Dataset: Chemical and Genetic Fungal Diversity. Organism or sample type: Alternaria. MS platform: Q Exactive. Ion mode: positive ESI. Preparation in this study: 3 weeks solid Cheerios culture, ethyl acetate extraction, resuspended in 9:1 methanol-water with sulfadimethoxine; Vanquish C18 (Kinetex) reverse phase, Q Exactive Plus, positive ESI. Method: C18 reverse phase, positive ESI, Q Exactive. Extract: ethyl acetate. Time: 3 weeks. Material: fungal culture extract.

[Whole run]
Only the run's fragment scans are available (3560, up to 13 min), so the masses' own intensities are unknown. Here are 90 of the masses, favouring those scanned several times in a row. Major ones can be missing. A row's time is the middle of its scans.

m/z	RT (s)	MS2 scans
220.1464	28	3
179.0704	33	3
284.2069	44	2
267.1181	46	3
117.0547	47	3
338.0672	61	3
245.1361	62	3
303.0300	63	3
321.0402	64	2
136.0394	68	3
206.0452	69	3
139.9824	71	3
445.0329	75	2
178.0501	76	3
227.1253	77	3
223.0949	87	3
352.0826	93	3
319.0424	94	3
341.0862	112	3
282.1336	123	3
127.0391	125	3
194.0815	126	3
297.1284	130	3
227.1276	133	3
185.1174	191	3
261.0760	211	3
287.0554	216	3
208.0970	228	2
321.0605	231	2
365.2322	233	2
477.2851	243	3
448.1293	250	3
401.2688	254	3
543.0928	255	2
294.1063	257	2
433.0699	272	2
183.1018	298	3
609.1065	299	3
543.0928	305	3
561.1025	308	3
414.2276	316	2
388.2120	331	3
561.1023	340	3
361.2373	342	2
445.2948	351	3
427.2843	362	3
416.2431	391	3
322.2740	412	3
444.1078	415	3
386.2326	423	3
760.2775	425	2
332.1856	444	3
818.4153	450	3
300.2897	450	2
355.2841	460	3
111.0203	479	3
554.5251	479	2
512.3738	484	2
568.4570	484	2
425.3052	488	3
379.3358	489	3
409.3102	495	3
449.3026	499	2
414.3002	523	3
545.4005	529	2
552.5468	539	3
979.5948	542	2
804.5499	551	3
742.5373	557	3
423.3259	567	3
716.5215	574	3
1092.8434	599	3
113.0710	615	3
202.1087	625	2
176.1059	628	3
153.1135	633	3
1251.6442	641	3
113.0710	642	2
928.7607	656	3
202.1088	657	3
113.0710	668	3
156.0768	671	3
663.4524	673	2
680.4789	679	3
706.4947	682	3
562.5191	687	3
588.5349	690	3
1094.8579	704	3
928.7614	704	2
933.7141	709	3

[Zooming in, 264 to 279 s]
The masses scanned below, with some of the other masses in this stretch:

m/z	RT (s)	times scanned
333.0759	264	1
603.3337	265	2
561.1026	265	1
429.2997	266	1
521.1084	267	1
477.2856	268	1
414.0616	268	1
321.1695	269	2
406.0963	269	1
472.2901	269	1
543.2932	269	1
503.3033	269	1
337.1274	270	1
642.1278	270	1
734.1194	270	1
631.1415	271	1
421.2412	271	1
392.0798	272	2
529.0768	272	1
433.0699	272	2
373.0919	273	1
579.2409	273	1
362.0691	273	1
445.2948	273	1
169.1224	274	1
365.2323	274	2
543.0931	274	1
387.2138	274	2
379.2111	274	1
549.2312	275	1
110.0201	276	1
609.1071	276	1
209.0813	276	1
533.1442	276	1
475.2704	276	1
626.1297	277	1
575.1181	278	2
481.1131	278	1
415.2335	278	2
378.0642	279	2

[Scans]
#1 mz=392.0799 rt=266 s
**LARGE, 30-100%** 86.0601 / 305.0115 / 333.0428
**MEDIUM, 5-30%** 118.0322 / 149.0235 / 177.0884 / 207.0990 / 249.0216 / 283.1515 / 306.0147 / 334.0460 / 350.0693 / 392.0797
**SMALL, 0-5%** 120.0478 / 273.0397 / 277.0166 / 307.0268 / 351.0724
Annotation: Likely formula C18H17NO7S ([M+H]+, ion C18H18NO7S+). (p = 0.77).
Annotated peaks:
- m/z 86.0601 C4H8NO+
- m/z 118.0322 C4H8NOS+
- m/z 120.0478 C4H10NOS+
- m/z 149.0235 C8H5O3+
- m/z 249.0216 C12H9O4S+
- m/z 273.0397 C14H9O6+
- m/z 277.0166 C13H9O5S+
- m/z 305.0115 C14H9O6S+ (C4H9NO lost)
- m/z 333.0428 C16H13O6S+ (C2H5NO lost)
- m/z 350.0693 C16H16NO6S+ (C2H2O lost)
- m/z 392.0797 precursor

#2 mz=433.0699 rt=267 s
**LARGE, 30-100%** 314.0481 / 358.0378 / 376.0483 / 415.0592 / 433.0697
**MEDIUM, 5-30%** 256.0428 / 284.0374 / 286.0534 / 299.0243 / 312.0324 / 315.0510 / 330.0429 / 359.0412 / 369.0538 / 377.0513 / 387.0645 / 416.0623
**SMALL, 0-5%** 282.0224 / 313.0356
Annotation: Probably not a sample metabolite as such: iron adduct ion, FeC18H21N2O7+. (p = 0.57)

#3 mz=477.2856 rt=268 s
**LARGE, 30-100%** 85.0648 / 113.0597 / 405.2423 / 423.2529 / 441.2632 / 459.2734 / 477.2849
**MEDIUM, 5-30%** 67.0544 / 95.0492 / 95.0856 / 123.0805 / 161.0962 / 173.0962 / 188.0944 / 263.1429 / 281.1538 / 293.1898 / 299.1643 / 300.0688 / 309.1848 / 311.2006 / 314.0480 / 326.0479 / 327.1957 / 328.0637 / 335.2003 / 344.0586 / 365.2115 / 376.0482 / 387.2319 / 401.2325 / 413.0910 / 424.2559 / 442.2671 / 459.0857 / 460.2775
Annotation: Composition C27H41O7+; not identified further. (p = 1.00).
Annotated peaks:
- m/z 67.0544 C5H7+
- m/z 85.0648 C5H9O+
- m/z 95.0492 C6H7O+
- m/z 95.0856 C7H11+
- m/z 113.0597 C6H9O2+
- m/z 123.0805 C8H11O+
- m/z 161.0962 C11H13O+
- m/z 173.0962 C12H13O+
- m/z 299.1643 C19H23O3+
- m/z 311.2006 C21H27O2+
- m/z 327.1957 C21H27O3+
- m/z 365.2115 C24H29O3+
- m/z 387.2319 C27H31O2+
- m/z 401.2325 C24H33O5+ (C3H8O2 lost)
- m/z 405.2423 C27H33O3+
- m/z 423.2529 C27H35O4+ (3 H2O lost)
- m/z 441.2632 C27H37O5+ (2 H2O lost)
- m/z 459.2734 C27H39O6+ (H2O lost)
- m/z 477.2849 precursor

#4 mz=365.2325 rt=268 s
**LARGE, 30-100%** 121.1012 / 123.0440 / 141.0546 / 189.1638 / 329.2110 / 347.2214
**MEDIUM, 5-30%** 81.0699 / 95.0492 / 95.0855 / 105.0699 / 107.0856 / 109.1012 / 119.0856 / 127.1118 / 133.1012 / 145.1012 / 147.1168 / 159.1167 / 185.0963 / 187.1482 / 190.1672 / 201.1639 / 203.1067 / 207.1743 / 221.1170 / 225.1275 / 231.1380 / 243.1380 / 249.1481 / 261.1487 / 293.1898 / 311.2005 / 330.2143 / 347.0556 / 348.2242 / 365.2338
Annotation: Composition C21H33O5+; not identified further. (p = 1.00).
Annotated peaks:
- m/z 81.0699 C6H9+
- m/z 95.0492 C6H7O+
- m/z 95.0855 C7H11+
- m/z 105.0699 C8H9+
- m/z 107.0856 C8H11+
- m/z 109.1012 C8H13+
- m/z 119.0856 C9H11+
- m/z 121.1012 C9H13+
- m/z 123.0440 C7H7O2+
- m/z 127.1118 C8H15O+
- m/z 133.1012 C10H13+
- m/z 141.0546 C7H9O3+
- m/z 145.1012 C11H13+
- m/z 147.1168 C11H15+
- m/z 159.1167 C12H15+
- m/z 185.0963 C13H13O+
- m/z 187.1482 C14H19+
- m/z 189.1638 C14H21+
- m/z 201.1639 C15H21+
- m/z 203.1067 C13H15O2+
- m/z 207.1743 C14H23O+
- m/z 221.1170 C13H17O3+
- m/z 231.1380 C15H19O2+
- m/z 249.1481 C15H21O3+
- m/z 261.1487 C16H21O3+
- m/z 293.1898 C21H25O+
- m/z 311.2005 C21H27O2+ (3 H2O lost)
- m/z 329.2110 C21H29O3+ (2 H2O lost)
- m/z 347.2214 C21H31O4+ (H2O lost)
- m/z 365.2338 precursor

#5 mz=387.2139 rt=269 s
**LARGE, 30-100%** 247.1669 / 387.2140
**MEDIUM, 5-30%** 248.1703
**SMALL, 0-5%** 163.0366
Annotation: Likely formula C21H32O5 ([M+Na]+, ion C21H32NaO5+). (p = 0.98).
Annotated peaks:
- m/z 247.1669 C14H24NaO2+
- m/z 387.2140 precursor
Possible structures for C21H32O5 [M+Na]+ (probability):
- 22% Talarolutin B, CC1CC(=O)C2=C(O1)OC1(C)CCC3C(C)(C)C(O)CC(O)C3(C)C1C2
- 11% Tricycloalternarene 6a, CC(CCC(O)C(C)(C)O)C1=CCC2(C)OC3=C(CC12)C(=O)CCC3O
- 11% Tricycloalternarene E, CC(CO)CCCC(C)C1=CCC2(C)OC3=C(CC12O)C(=O)C(O)CC3
- 8% Tricycloalternarene 6b, CC(CCC(O)C(C)(C)O)C1=CCC2(C)OC3=C(CC12)C(=O)C(O)CC3
- 48% something else

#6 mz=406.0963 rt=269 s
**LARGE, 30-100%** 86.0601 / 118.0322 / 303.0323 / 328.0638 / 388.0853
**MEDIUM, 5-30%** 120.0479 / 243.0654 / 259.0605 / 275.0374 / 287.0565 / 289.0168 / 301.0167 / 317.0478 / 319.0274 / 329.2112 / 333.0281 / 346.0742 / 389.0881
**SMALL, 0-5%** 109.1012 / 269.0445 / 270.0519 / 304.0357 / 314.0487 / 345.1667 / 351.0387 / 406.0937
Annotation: Mass differences fit H2O to 388.0853, C2H4O2 to 346.0742. Candidate ion formulas, none certain: C19H20NO7S+ 0.55. Top candidate: [M+H]+ of C19H19NO7S. Assuming C19H20NO7S+: peaks explained: 388.0853 C19H18NO6S+, 346.0742 C17H16NO5S+, 328.0638 C17H14NO4S+, 319.0274 C15H11O6S+, 317.0478 C16H13O5S+, 303.0323 C15H11O5S+, 301.0167 C15H9O5S+, 289.0168 C14H9O5S+, 275.0374 C14H11O4S+, 269.0445 C15H9O5+, 259.0605 C14H11O5+, 243.0654 C14H11O4+, 120.0479 C4H10NOS+, 118.0322 C4H8NOS+, 109.1012 C8H13+, 86.0601 C4H8NO+.

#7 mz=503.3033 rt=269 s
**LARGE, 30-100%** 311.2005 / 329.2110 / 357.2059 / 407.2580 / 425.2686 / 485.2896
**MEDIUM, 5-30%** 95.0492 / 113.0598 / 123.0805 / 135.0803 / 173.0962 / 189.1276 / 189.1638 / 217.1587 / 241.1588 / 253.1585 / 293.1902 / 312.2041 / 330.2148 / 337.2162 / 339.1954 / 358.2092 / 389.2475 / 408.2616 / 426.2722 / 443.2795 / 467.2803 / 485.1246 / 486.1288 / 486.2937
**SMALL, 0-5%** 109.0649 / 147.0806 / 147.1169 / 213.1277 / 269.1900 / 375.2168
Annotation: By mass alone: 135.0803 C9H11O+, 123.0805 C8H11O+, 113.0598 C6H9O2+, 95.0492 C6H7O+.

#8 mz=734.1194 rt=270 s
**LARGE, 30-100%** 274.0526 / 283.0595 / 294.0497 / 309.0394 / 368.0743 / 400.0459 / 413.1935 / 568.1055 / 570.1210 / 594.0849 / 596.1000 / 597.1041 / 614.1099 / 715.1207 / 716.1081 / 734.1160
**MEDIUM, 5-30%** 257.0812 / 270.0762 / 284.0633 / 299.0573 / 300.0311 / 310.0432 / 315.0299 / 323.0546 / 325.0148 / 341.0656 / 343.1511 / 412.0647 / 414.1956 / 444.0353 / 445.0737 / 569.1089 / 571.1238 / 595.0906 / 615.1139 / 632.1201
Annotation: Best formula C21H25F2N7O20 as [M+H]+; not identified further.
Annotated peaks:
- m/z 715.1207 C21H26FN7O20+•
- m/z 716.1081 C21H24F2N7O19+ (H2O lost)
- m/z 734.1160 precursor

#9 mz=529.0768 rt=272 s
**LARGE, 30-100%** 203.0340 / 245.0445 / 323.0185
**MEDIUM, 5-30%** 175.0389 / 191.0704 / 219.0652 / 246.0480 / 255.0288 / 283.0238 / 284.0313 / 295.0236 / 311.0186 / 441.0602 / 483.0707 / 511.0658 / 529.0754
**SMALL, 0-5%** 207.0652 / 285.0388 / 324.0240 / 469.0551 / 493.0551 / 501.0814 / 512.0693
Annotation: Composition C28H17O11+; not identified further. (p = 0.98).
Annotated peaks:
- m/z 175.0389 C10H7O3+
- m/z 203.0340 C11H7O4+
- m/z 245.0445 C13H9O5+
- m/z 441.0602 C25H13O8+ (C3H4O3 lost)
- m/z 483.0707 C27H15O9+ (CH2O2 lost)
- m/z 501.0814 C27H17O10+ (CO lost)
- m/z 511.0658 C28H15O10+ (H2O lost)
- m/z 529.0754 precursor

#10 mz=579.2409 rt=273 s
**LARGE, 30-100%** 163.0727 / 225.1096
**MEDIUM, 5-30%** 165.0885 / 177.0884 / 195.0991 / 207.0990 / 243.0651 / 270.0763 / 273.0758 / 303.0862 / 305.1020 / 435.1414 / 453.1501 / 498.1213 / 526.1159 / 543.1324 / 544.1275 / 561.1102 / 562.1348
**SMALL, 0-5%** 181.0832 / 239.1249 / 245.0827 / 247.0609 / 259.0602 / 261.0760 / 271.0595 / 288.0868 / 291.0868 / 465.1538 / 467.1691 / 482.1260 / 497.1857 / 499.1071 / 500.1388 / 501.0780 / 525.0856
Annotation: Best ion formula, uncertain: C27H40NaO12+. (p = 0.59).
Annotated peaks:
- m/z 163.0727 C8H12NaO2+
- m/z 165.0885 C8H14NaO2+
- m/z 177.0884 C9H14NaO2+
- m/z 195.0991 C9H16NaO3+
- m/z 207.0990 C10H16NaO3+
- m/z 225.1096 C10H18NaO4+
- m/z 239.1249 C11H20NaO4+
- m/z 243.0651 C14H11O4+
- m/z 273.0758 C15H13O5+
- m/z 303.0862 C16H15O6+
- m/z 305.1020 C16H17O6+

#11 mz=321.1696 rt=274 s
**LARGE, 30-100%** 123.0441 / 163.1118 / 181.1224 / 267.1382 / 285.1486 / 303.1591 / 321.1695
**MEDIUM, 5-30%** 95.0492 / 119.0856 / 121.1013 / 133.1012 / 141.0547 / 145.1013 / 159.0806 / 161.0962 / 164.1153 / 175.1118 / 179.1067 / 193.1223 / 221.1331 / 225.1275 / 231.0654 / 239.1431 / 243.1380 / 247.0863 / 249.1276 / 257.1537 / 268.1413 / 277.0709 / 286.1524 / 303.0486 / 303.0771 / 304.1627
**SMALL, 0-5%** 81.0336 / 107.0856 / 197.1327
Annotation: Likely formula C18H24O5 ([M+H]+, ion C18H25O5+). (p = 0.97).
Annotated peaks:
- m/z 81.0336 C5H5O+
- m/z 95.0492 C6H7O+
- m/z 107.0856 C8H11+
- m/z 119.0856 C9H11+
- m/z 121.1013 C9H13+
- m/z 123.0441 C7H7O2+
- m/z 133.1012 C10H13+
- m/z 141.0547 C7H9O3+
- m/z 145.1013 C11H13+
- m/z 159.0806 C11H11O+
- m/z 161.0962 C11H13O+
- m/z 163.1118 C11H15O+
- m/z 175.1118 C12H15O+
- m/z 179.1067 C11H15O2+
- m/z 181.1224 C11H17O2+
- m/z 193.1223 C12H17O2+
- m/z 197.1327 C15H17+
- m/z 221.1331 C17H17+
- m/z 225.1275 C16H17O+
- m/z 239.1431 C17H19O+
- m/z 243.1380 C16H19O2+ (C2H6O3 lost)
- m/z 249.1276 C18H17O+
- m/z 257.1537 C17H21O2+ (CH2O2 + H2O lost)
- m/z 267.1382 C18H19O2+ (3 H2O lost)
- m/z 285.1486 C18H21O3+ (2 H2O lost)
- m/z 303.1591 C18H23O4+ (H2O lost)
- m/z 321.1695 precursor
Possible structures for C18H24O5 [M+H]+ (probability):
- 4% CC12CCC3C(CCC4(O)C(O)C(=O)C=CC34O)C1CCC2=O
- 3% Tricycloalternarene L, CC(CCC(=O)O)C1=CCC2(C)OC3=C(CC12)C(=O)CCC3O
- 3% Tricycloalternarene a, CC(CCC(=O)O)C1=CCC2(C)OC3=C(CC12)C(=O)C(O)CC3
- 90% something else

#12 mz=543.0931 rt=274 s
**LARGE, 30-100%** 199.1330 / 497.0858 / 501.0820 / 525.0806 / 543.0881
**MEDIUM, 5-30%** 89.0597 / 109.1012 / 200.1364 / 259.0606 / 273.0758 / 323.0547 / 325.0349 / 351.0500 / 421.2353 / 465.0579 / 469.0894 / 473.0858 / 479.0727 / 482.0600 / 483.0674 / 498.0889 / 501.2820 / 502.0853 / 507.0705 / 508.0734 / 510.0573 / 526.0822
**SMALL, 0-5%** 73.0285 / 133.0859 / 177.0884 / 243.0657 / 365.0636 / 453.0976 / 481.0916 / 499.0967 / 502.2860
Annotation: Mass differences fit C2H2O to 501.0820. Candidate ion formulas, none certain: C29H19O11+ 0.89. Top candidate: [M+H]+ of C29H18O11. Assuming C29H19O11+: peaks explained: 525.0806 C29H17O10+, 507.0705 C29H15O9+, 501.0820 C27H17O10+, 497.0858 C28H17O9+, 481.0916 C28H17O8+, 473.0858 C26H17O9+, 453.0976 C27H17O7+, 351.0500 C19H11O7+, 325.0349 C17H9O7+, 323.0547 C18H11O6+, 259.0606 C14H11O5+, 73.0285 C3H5O2+.

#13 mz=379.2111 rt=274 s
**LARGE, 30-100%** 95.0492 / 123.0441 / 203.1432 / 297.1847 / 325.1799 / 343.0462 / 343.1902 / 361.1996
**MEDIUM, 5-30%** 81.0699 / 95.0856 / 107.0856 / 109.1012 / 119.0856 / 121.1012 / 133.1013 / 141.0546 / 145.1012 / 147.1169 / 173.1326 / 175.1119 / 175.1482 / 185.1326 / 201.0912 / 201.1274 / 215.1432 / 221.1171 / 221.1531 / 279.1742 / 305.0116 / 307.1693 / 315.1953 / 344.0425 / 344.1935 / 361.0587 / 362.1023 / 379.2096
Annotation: Likely formula C21H30O6 ([M+H]+, ion C21H31O6+). (p = 0.93).
Annotated peaks:
- m/z 81.0699 C6H9+
- m/z 95.0492 C6H7O+
- m/z 95.0856 C7H11+
- m/z 107.0856 C8H11+
- m/z 109.1012 C8H13+
- m/z 119.0856 C9H11+
- m/z 121.1012 C9H13+
- m/z 123.0441 C7H7O2+
- m/z 133.1013 C10H13+
- m/z 141.0546 C7H9O3+
- m/z 145.1012 C11H13+
- m/z 147.1169 C11H15+
- m/z 173.1326 C13H17+
- m/z 175.1119 C12H15O+
- m/z 175.1482 C13H19+
- m/z 185.1326 C14H17+
- m/z 201.0912 C13H13O2+
- m/z 201.1274 C14H17O+
- m/z 203.1432 C14H19O+
- m/z 215.1432 C15H19O+
- m/z 221.1171 C13H17O3+
- m/z 221.1531 C14H21O2+
- m/z 279.1742 C20H23O+
- m/z 297.1847 C20H25O2+
- m/z 307.1693 C21H23O2+
- m/z 315.1953 C20H27O3+ (CH2O2 + H2O lost)
- m/z 325.1799 C21H25O3+ (3 H2O lost)
- m/z 343.1902 C21H27O4+ (2 H2O lost)
- m/z 379.2096 precursor

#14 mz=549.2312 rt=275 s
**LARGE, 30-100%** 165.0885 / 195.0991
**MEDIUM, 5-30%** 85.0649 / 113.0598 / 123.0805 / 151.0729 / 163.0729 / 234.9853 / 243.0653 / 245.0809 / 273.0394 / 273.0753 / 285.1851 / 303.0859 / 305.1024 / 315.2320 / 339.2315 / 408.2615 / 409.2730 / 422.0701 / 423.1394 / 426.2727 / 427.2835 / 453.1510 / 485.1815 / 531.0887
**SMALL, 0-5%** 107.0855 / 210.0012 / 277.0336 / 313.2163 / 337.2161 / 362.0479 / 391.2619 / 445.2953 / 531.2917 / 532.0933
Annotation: By mass alone: 123.0805 C8H11O+, 113.0598 C6H9O2+, 85.0649 C5H9O+.

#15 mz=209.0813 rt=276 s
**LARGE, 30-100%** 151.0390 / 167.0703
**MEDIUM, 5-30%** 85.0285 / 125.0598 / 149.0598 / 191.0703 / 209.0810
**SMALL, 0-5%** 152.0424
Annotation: Likely formula C11H12O4 ([M+H]+, ion C11H13O4+). (p = 0.96).
Annotated peaks:
- m/z 85.0285 C4H5O2+
- m/z 125.0598 C7H9O2+ (C4H4O2 lost)
- m/z 149.0598 C9H9O2+ (C2H4O2 lost)
- m/z 151.0390 C8H7O3+ (C3H6O lost)
- m/z 167.0703 C9H11O3+ (C2H2O lost)
- m/z 191.0703 C11H11O3+ (H2O lost)
- m/z 209.0810 precursor
Possible structures for C11H12O4 [M+H]+ (probability):
- 8% Cc1cc(O)cc2c1C(=O)CC(C)(O)O2 (in silico)
- 7% 1-(2,4-dihydroxy-6-methylphenyl)butane-1,3-dione, CC(=O)CC(=O)c1c(C)cc(O)cc1O
- 3% 2,5-dihydroxy-2,8-dimethyl-3H-chromen-4-one, Cc1ccc(O)c2c1OC(C)(O)CC2=O
- 3% 2,5-dihydroxy-2,6-dimethyl-3H-chromen-4-one, Cc1ccc2c(c1O)C(=O)CC(C)(O)O2
- 79% something else

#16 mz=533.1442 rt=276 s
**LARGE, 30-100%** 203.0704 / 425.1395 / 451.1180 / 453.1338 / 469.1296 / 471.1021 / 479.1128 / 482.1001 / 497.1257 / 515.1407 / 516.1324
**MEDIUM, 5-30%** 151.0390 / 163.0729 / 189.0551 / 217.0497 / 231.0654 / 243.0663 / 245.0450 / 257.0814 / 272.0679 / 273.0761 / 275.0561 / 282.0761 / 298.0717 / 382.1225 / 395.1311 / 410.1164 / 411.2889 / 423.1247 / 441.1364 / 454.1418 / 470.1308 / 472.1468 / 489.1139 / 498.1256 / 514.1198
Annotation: Likely formula C29H24O10 ([M+H]+, ion C29H25O10+). (p = 0.94).
Annotated peaks:
- m/z 151.0390 C8H7O3+
- m/z 189.0551 C11H9O3+
- m/z 203.0704 C12H11O3+
- m/z 217.0497 C12H9O4+
- m/z 231.0654 C13H11O4+
- m/z 245.0450 C13H9O5+
- m/z 257.0814 C15H13O4+
- m/z 272.0679 C15H12O5+•
- m/z 273.0761 C15H13O5+
- m/z 275.0561 C14H11O6+
- m/z 410.1164 C26H18O5+•
- m/z 425.1395 C27H21O5+
- m/z 451.1180 C28H19O6+
- m/z 453.1338 C28H21O6+ (CH4O4 lost)
- m/z 454.1418 C28H22O6+•
- m/z 469.1296 C28H21O7+ (CH2O2 + H2O lost)
- m/z 479.1128 C29H19O7+ (3 H2O lost)
- m/z 482.1001 C28H18O8+•

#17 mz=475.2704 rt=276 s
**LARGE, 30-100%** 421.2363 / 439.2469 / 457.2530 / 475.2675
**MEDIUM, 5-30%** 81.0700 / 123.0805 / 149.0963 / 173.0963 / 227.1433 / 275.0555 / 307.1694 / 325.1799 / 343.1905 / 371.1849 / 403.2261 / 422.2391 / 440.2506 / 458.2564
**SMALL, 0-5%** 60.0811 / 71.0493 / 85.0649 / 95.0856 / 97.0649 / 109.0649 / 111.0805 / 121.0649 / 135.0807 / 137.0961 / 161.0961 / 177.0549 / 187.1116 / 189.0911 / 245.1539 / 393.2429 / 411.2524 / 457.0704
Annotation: Composition C27H39O7+; not identified further. (p = 0.98).
Annotated peaks:
- m/z 71.0493 C4H7O+
- m/z 81.0700 C6H9+
- m/z 85.0649 C5H9O+
- m/z 95.0856 C7H11+
- m/z 97.0649 C6H9O+
- m/z 123.0805 C8H11O+
- m/z 135.0807 C9H11O+
- m/z 149.0963 C10H13O+
- m/z 173.0963 C12H13O+
- m/z 187.1116 C13H15O+
- m/z 189.0911 C12H13O2+
- m/z 227.1433 C16H19O+
- m/z 245.1539 C16H21O2+
- m/z 275.0555 C14H11O6+
- m/z 325.1799 C21H25O3+
- m/z 343.1905 C21H27O4+
- m/z 371.1849 C22H27O5+
- m/z 403.2261 C27H31O3+
- m/z 411.2524 C26H35O4+ (CH2O2 + H2O lost)
- m/z 421.2363 C27H33O4+ (3 H2O lost)
- m/z 439.2469 C27H35O5+ (2 H2O lost)
- m/z 475.2675 precursor

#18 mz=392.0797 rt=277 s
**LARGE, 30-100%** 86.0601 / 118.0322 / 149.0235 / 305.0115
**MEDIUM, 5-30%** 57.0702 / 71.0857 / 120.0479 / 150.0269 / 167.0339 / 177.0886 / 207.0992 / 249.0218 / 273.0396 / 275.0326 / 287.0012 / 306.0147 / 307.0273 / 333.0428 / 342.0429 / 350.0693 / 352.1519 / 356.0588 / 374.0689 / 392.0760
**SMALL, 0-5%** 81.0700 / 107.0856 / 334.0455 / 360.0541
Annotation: Likely formula C18H17NO7S ([M+H]+, ion C18H18NO7S+). (p = 0.76).
Annotated peaks:
- m/z 57.0702 C4H9+
- m/z 71.0857 C5H11+
- m/z 86.0601 C4H8NO+
- m/z 118.0322 C4H8NOS+
- m/z 120.0479 C4H10NOS+
- m/z 149.0235 C8H5O3+
- m/z 167.0339 C8H7O4+
- m/z 249.0218 C12H9O4S+
- m/z 273.0396 C14H9O6+
- m/z 305.0115 C14H9O6S+ (C4H9NO lost)
- m/z 307.0273 C14H11O6S+ (C4H7NO lost)
- m/z 333.0428 C16H13O6S+ (C2H5NO lost)
- m/z 342.0429 C17H12NO5S+
- m/z 350.0693 C16H16NO6S+ (C2H2O lost)
- m/z 356.0588 C18H14NO5S+ (2 H2O lost)
- m/z 360.0541 C17H14NO6S+ (CH4O lost)
- m/z 374.0689 C18H16NO6S+ (H2O lost)
- m/z 392.0760 precursor

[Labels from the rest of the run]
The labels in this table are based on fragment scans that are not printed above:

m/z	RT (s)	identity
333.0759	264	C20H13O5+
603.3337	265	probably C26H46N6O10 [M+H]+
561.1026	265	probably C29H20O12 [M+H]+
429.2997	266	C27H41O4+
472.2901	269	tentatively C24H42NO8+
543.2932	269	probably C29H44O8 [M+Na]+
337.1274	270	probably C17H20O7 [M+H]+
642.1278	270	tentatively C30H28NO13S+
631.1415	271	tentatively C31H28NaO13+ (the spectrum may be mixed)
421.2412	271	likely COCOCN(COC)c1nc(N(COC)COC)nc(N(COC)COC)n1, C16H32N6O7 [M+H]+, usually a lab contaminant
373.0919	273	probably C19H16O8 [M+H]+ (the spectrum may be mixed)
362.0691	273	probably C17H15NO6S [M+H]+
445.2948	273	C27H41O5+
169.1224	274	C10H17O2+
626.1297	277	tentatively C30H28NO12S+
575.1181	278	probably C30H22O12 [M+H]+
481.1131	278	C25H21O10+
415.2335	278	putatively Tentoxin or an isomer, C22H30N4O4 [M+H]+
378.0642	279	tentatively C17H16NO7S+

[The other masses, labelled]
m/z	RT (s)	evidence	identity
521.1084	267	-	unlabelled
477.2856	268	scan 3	C27H41O7+
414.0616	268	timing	probably [M+Na]+ of the molecule that gives 392.0798 (C18H17NO7S)
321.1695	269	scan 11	probably C18H24O5 [M+H]+
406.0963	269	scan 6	unlabelled
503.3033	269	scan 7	unlabelled
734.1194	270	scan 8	probably C21H25F2N7O20 [M+H]+
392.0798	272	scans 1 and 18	probably C18H17NO7S [M+H]+
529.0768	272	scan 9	C28H17O11+
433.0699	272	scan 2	probably an iron adduct ion
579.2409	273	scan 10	tentatively C27H40NaO12+
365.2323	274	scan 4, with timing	probably [M+H]+ of the molecule that gives 387.2138 (C21H32O5)
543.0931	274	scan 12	unlabelled
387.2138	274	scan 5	probably C21H32O5 [M+Na]+
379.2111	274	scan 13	probably C21H30O6 [M+H]+
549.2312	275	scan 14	unlabelled
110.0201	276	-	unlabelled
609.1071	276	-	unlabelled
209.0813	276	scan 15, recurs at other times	probably C11H12O4 [M+H]+ (perhaps background, or a peak's tail)
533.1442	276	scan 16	probably C29H24O10 [M+H]+
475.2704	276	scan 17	C27H39O7+

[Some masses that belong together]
- At 272 s, 2 masses probably come from one molecule, C18H17NO7S: 392.0798 [M+H]+ and 414.0616 [M+Na]+.
- At 274 s, 2 masses probably come from one molecule, C21H32O5: 387.2138 [M+Na]+ and 365.2323 [M+H]+.